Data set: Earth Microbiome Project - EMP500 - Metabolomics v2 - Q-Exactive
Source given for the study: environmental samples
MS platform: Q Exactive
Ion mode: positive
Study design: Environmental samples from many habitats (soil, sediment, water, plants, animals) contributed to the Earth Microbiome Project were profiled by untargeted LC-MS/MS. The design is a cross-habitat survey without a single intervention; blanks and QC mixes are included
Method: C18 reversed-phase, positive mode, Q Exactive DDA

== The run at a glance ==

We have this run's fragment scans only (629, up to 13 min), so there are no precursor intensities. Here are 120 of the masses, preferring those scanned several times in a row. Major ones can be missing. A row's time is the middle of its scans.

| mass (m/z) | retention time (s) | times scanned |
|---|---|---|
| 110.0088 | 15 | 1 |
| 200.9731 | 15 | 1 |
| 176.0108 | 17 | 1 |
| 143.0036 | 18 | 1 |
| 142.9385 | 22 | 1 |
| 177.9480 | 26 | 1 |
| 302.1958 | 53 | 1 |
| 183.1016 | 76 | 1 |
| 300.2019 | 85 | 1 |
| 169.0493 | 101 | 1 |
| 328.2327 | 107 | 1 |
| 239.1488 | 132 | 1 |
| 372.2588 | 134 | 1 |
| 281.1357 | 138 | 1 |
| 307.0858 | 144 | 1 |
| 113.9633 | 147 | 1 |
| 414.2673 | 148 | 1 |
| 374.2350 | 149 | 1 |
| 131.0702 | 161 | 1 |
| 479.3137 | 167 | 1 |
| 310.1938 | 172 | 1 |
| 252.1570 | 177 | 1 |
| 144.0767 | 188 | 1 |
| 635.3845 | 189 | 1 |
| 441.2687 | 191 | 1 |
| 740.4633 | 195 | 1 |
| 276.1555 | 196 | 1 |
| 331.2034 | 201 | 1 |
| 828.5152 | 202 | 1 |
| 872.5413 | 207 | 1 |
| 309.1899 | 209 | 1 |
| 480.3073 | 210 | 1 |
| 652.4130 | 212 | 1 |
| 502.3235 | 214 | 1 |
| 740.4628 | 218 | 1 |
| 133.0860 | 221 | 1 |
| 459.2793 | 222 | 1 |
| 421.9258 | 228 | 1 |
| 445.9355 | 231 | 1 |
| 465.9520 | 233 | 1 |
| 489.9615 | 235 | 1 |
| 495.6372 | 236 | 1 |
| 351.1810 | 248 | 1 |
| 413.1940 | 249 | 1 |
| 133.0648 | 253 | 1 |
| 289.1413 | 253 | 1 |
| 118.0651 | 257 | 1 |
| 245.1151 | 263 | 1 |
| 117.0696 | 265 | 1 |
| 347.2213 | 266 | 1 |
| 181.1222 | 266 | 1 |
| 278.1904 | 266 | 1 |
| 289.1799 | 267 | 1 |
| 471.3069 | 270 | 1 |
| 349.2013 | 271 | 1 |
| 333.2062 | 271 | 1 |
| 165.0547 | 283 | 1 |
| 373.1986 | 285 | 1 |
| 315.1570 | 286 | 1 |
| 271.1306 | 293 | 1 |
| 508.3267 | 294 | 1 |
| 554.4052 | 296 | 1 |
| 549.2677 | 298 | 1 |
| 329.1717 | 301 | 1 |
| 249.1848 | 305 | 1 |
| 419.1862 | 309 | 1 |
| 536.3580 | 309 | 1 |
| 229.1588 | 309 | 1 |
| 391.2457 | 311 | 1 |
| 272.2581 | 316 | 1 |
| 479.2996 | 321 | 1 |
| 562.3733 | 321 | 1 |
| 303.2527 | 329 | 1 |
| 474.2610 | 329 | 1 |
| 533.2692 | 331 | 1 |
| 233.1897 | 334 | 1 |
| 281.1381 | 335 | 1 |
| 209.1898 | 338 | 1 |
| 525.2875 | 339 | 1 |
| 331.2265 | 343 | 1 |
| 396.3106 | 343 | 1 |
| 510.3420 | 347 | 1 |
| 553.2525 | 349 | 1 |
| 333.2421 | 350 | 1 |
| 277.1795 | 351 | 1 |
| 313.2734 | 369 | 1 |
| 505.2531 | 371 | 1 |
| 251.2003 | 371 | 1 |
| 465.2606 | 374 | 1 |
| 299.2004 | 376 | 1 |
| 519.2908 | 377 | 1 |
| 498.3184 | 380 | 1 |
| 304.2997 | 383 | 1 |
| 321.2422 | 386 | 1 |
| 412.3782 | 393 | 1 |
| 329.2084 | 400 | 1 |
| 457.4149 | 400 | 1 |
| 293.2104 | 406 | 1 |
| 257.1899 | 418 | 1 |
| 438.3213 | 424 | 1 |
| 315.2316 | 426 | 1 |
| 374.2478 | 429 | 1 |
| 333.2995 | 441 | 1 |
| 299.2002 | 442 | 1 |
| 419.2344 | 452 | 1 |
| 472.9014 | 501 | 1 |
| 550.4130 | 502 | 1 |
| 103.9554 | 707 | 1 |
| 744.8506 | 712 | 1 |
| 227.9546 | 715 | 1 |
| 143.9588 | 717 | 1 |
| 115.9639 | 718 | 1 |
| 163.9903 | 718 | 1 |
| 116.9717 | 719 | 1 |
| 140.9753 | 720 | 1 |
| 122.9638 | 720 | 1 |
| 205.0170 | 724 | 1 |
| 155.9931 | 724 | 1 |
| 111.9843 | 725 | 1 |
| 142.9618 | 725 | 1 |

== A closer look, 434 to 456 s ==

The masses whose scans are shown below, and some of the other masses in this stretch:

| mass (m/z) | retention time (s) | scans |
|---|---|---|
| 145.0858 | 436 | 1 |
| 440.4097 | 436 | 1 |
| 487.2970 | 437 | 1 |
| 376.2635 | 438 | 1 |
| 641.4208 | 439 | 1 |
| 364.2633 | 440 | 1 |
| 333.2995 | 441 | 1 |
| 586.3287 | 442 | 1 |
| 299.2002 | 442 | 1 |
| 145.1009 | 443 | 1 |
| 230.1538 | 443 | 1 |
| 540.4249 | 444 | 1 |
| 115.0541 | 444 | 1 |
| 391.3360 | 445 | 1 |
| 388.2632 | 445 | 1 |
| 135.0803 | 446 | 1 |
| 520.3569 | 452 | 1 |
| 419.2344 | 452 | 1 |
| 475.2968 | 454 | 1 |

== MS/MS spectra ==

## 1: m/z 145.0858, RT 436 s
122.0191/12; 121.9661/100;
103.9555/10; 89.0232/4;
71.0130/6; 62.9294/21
Ion formula C7H13O3+; adduct and structure open. This scan alone may not settle the call. Some main peaks are unassigned, so the spectrum may be mixed.

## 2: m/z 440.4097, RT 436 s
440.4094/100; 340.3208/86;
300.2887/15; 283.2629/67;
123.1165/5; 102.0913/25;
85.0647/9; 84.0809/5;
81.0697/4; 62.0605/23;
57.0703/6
C27H54NO3+; most likely C27H53NO3 as [M+H]+. No structure assigned. Class: Fatty Acyls.
Structure candidates for C27H53NO3 [M+H]+, most likely first: CCCCCCCCCCCCCCCC(=O)OCCN1C(C)(C)CC(O)CC1(C)C (in silico), p=0.20; not listed, p=0.80
Fragment ions: 440.4094 precursor; 340.3208 C21H42NO2+ loss of C6H12O; 300.2887 C18H38NO2+ loss of C9H16O; 283.2629 C18H35O2+ loss of C9H19NO; 123.1165 C9H15+; 102.0913 C5H12NO+; 85.0647 C5H9O+; 84.0809 C5H10N+; 81.0697 C6H9+; 62.0605 C2H8NO+; 57.0703 C4H9+

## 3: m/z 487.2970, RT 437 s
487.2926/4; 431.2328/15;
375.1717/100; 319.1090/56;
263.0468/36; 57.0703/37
[M+H]+ of C29H43O4P; best candidate, uncertain: CC(C)(C)c1cc2c(c(C(C)(C)C)c1)OP(=O)(O)Oc1c(cc(C(C)(C)C)cc1C(C)(C)C)C2. Class: Organic phosphoric acids and derivatives.
Structure candidates for C29H43O4P [M+H]+, most likely first: CC(C)(C)c1cc2c(c(C(C)(C)C)c1)OP(=O)(O)Oc1c(cc(C(C)(C)C)cc1C(C)(C)C)C2, p=0.53; CC(C)(C)c1ccc2c(C(C)(C)C)c1Cc1c(C(C)(C)C)ccc(c1C(C)(C)C)OP(=O)(O)O2, p=0.04; COP1(=O)Oc2c(cc(C(C)(C)C)cc2C(C)(C)C)-c2cc(C(C)(C)C)cc(C(C)(C)C)c2O1, p=0.04; CC(C)(C)c1cc2c(c(C(C)(C)C)c1)Cc1c(cc(C(C)(C)C)cc1C(C)(C)C)OP(=O)(O)O2, p=0.04; not listed, p=0.35
Fragment ions: 487.2926 precursor; 375.1717 C21H28O4P+ loss of C8H16; 319.1090 C17H20O4P+ loss of C12H24; 263.0468 C13H12O4P+; 57.0703 C4H9+

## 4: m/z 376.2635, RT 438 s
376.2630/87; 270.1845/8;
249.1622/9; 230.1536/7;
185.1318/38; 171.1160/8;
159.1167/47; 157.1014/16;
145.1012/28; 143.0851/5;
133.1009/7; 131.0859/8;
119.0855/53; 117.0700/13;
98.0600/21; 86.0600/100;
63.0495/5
Ion formula probably C26H34NO+.
Fragment ions: 376.2630 precursor; 270.1845 C18H24NO+ loss of C8H10; 230.1536 C15H20NO+ loss of C11H14; 185.1318 C14H17+ loss of C12H17NO; 171.1160 C13H15+; 159.1167 C12H15+; 157.1014 C12H13+; 145.1012 C11H13+; 143.0851 C11H11+; 133.1009 C10H13+; 131.0859 C10H11+; 119.0855 C9H11+; 117.0700 C9H9+; 98.0600 C5H8NO+; 86.0600 C4H8NO+

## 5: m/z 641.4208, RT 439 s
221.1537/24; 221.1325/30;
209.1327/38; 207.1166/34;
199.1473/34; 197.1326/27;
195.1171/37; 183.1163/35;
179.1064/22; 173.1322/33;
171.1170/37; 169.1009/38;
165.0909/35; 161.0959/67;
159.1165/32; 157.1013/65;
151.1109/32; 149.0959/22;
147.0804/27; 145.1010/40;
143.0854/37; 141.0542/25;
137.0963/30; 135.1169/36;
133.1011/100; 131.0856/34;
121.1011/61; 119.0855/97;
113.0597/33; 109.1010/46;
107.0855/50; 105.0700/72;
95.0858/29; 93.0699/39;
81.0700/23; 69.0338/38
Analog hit: Fucoxanthin | CC(=O)OC1CC(C)(C)C(=C=CC(C)=CC=CC(C)=CC=CC=C(C)C=CC=C(C)C(=O)CC23OC2(C)CC(O)CC3(C)C)C(C)(O)C1 | [M+H]+ | delta -18.0106 | -H2O. That gives C42H57O5+. The scaffold is a hypothesis.
Fragment ions: 221.1325 C17H17+; 209.1327 C16H17+; 207.1166 C16H15+; 197.1326 C15H17+; 195.1171 C15H15+; 183.1163 C14H15+; 173.1322 C13H17+; 171.1170 C13H15+; 169.1009 C13H13+; 161.0959 C11H13O+; 159.1165 C12H15+; 157.1013 C12H13+; 149.0959 C10H13O+; 147.0804 C10H11O+; 145.1010 C11H13+; 143.0854 C11H11+; 137.0963 C9H13O+; 133.1011 C10H13+; 131.0856 C10H11+; 121.1011 C9H13+; 119.0855 C9H11+; 109.1010 C8H13+; 107.0855 C8H11+; 105.0700 C8H9+; 95.0858 C7H11+; 93.0699 C7H9+; 81.0700 C6H9+; 69.0338 C4H5O+

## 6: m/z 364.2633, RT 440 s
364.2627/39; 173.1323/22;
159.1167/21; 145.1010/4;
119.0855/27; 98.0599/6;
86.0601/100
Ion formula C25H34NO+; adduct and structure open.
Fragment ions: 364.2627 precursor; 173.1323 C13H17+ loss of C12H17NO; 159.1167 C12H15+; 145.1010 C11H13+; 119.0855 C9H11+; 98.0599 C5H8NO+; 86.0601 C4H8NO+

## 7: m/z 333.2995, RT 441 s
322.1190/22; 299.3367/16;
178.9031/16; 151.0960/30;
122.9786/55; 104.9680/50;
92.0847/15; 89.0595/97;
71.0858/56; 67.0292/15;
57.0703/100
[M+H]+ of C19H40O4; a weak lead is 2-[2-(2-tridecoxyethoxy)ethoxy]ethanol, CCCCCCCCCCCCCOCCOCCOCCO or something close to it. Class: Organooxygen compounds. This scan alone may not settle the call.
Fragment ions: 151.0960 C6H15O4+ loss of C13H26; 71.0858 C5H11+; 57.0703 C4H9+

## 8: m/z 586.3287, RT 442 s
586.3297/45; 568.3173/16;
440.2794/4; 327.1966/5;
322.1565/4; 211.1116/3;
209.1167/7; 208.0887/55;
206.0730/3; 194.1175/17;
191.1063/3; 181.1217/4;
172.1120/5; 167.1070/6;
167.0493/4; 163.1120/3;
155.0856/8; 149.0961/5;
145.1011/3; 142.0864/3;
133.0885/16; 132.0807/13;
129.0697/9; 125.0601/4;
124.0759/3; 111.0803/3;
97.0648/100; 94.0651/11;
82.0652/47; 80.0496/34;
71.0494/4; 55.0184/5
Neutral losses: H2O to 568.3173. Ranked ion formulas (unconfirmed): C33H49NO6P+, score 0.86; C34H49ClNO5+, score 0.10. Under C33H49NO6P+: assigned product ions: 568.3173 C33H47NO5P+, 209.1167 C12H17O3+, 194.1175 C11H16NO2+, 172.1120 C12H14N+, 167.1070 C10H15O2+, 167.0493 C12H7O+, 155.0856 C12H11+, 149.0961 C10H13O+, 132.0807 C9H10N+, 129.0697 C10H9+, 125.0601 C7H9O2+, 97.0648 C6H9O+, 94.0651 C6H8N+, 82.0652 C5H8N+, 80.0496 C5H6N+, 71.0494 C4H7O+, 55.0184 C3H3O+.

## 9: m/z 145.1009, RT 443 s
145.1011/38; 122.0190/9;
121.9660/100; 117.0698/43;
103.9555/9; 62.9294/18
Ion formula C11H13+; adduct and structure open. This scan alone may not settle the call. Some main peaks are unassigned, so the spectrum may be mixed.

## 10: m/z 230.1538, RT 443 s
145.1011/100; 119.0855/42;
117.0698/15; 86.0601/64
Ion formula C15H20NO+; adduct and structure open.
Fragment ions: 145.1011 C11H13+ loss of C4H7NO; 119.0855 C9H11+ loss of C6H9NO; 117.0698 C9H9+ loss of C6H11NO; 86.0601 C4H8NO+ loss of C11H12

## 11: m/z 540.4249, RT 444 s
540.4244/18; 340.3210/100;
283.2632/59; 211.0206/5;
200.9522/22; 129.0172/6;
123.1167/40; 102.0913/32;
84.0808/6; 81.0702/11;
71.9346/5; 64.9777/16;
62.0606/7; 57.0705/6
C31H58NO6+; most likely C31H57NO6 as [M+H]+. No structure assigned. Class: Fatty Acyls.
Structure candidates for C31H57NO6 [M+H]+, most likely first: CCCCCCCCCCCCCCCC(=O)OCCN1C(C)(C)CC(OC(=O)CCC(=O)O)CC1(C)C (in silico), p=0.23; not listed, p=0.77
Fragment ions: 540.4244 precursor; 340.3210 C21H42NO2+; 283.2632 C18H35O2+; 129.0172 C5H5O4+; 123.1167 C9H15+; 102.0913 C5H12NO+; 84.0808 C5H10N+; 81.0702 C6H9+; 62.0606 C2H8NO+; 57.0705 C4H9+

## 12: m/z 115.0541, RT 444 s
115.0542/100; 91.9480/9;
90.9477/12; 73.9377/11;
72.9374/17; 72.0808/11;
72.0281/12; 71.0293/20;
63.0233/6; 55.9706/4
Low-mass fragments fit 63.0233 C5H3+.

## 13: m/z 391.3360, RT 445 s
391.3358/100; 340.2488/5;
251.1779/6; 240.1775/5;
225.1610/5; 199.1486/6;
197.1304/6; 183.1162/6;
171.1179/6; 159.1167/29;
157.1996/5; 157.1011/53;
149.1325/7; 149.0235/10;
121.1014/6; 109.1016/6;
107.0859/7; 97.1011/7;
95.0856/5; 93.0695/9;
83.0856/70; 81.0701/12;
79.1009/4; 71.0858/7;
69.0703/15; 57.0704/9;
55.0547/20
Ion formula probably C29H43+. This ion alone may not settle the call.
Fragment ions: 391.3358 precursor; 199.1486 C15H19+ loss of C14H24; 183.1162 C14H15+; 159.1167 C12H15+; 157.1011 C12H13+; 149.1325 C11H17+; 121.1014 C9H13+; 109.1016 C8H13+; 107.0859 C8H11+; 97.1011 C7H13+; 95.0856 C7H11+; 93.0695 C7H9+; 83.0856 C6H11+; 81.0701 C6H9+; 71.0858 C5H11+; 69.0703 C5H9+; 57.0704 C4H9+; 55.0547 C4H7+

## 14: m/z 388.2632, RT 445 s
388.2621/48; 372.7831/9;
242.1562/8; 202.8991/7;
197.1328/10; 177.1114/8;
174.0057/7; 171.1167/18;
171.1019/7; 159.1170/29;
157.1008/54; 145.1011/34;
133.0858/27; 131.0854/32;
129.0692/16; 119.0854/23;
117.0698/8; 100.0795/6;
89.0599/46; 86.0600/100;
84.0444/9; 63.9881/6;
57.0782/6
Ion formula C27H34NO+; adduct and structure open.
Fragment ions: 388.2621 precursor; 197.1328 C15H17+ loss of C12H17NO; 171.1167 C13H15+; 159.1170 C12H15+; 157.1008 C12H13+; 145.1011 C11H13+; 131.0854 C10H11+; 129.0692 C10H9+; 119.0854 C9H11+; 117.0698 C9H9+; 86.0600 C4H8NO+; 84.0444 C4H6NO+

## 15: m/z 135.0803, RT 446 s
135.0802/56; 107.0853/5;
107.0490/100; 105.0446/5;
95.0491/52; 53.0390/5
Ion formula C9H11O+; adduct and structure open. Class: Phenol ethers.
Fragment ions: 135.0802 precursor; 107.0853 C8H11+ loss of CO; 107.0490 C7H7O+ loss of C2H4; 95.0491 C6H7O+ loss of C3H4; 53.0390 C4H5+ loss of C5H6O

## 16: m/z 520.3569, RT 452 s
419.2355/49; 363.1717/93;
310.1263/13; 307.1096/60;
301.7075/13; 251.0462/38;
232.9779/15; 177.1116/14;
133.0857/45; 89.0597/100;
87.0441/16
Ion formula probably C30H51NO4P+.
Fragment ions: 419.2355 C24H36O4P+ loss of C6H15N; 363.1717 C20H28O4P+ loss of C10H23N; 307.1096 C16H20O4P+; 251.0462 C12H12O4P+

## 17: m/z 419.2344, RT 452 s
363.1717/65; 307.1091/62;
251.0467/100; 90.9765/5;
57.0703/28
Ion formula C24H36O4P+; adduct and structure open. Class: Organic phosphoric acids and derivatives. May be an in-source fragment.
Fragment ions: 363.1717 C20H28O4P+ loss of C4H8; 307.1091 C16H20O4P+ loss of C8H16; 251.0467 C12H12O4P+ loss of C12H24; 57.0703 C4H9+

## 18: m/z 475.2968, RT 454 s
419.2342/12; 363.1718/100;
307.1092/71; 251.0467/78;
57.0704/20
[M+H]+ of C28H43O4P; best candidate, uncertain: bis(2,4-ditert-butylphenyl) hydrogen phosphate, CC(C)(C)c1ccc(OP(=O)(O)Oc2ccc(C(C)(C)C)cc2C(C)(C)C)c(C(C)(C)C)c1.
Structure candidates for C28H43O4P [M+H]+, most likely first: bis(2,4-ditert-butylphenyl) hydrogen phosphate, CC(C)(C)c1ccc(OP(=O)(O)Oc2ccc(C(C)(C)C)cc2C(C)(C)C)c(C(C)(C)C)c1, p=0.59; not listed, p=0.41
Fragment ions: 419.2342 C24H36O4P+ loss of C4H8; 363.1718 C20H28O4P+ loss of C8H16; 307.1092 C16H20O4P+ loss of C12H24; 251.0467 C12H12O4P+; 57.0704 C4H9+

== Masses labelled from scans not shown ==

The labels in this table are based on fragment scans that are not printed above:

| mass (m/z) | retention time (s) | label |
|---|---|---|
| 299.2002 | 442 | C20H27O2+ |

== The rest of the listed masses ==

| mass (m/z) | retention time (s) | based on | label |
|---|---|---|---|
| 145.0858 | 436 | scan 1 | probably C7H13O3+ (the spectrum may be mixed) |
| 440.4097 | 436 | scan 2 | probably C27H53NO3 [M+H]+ |
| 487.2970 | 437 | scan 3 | tentatively CC(C)(C)c1cc2c(c(C(C)(C)C)c1)OP(=O)(O)Oc1c(cc(C(C)(C)C)cc1C(C)(C)C)C2, C29H43O4P [M+H]+, usually a lab contaminant |
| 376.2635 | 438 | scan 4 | tentatively C26H34NO+ |
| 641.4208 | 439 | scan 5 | C42H57O5+ |
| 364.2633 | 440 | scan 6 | C25H34NO+ |
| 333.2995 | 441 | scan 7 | tentatively 2-[2-(2-tridecoxyethoxy)ethoxy]ethanol or an isomer, C19H40O4 [M+H]+, usually a lab contaminant |
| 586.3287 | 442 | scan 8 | not assigned |
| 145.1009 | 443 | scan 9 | probably C11H13+ (the spectrum may be mixed) |
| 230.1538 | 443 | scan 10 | C15H20NO+ |
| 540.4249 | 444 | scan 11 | probably C31H57NO6 [M+H]+ |
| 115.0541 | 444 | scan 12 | not assigned |
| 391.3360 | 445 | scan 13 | tentatively C29H43+ |
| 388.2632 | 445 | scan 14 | C27H34NO+ |
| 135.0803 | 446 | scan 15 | C9H11O+ |
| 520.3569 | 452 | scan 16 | tentatively C30H51NO4P+ |
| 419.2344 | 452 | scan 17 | C24H36O4P+ |
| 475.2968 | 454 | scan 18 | tentatively bis(2,4-ditert-butylphenyl) hydrogen phosphate, C28H43O4P [M+H]+, usually a lab contaminant |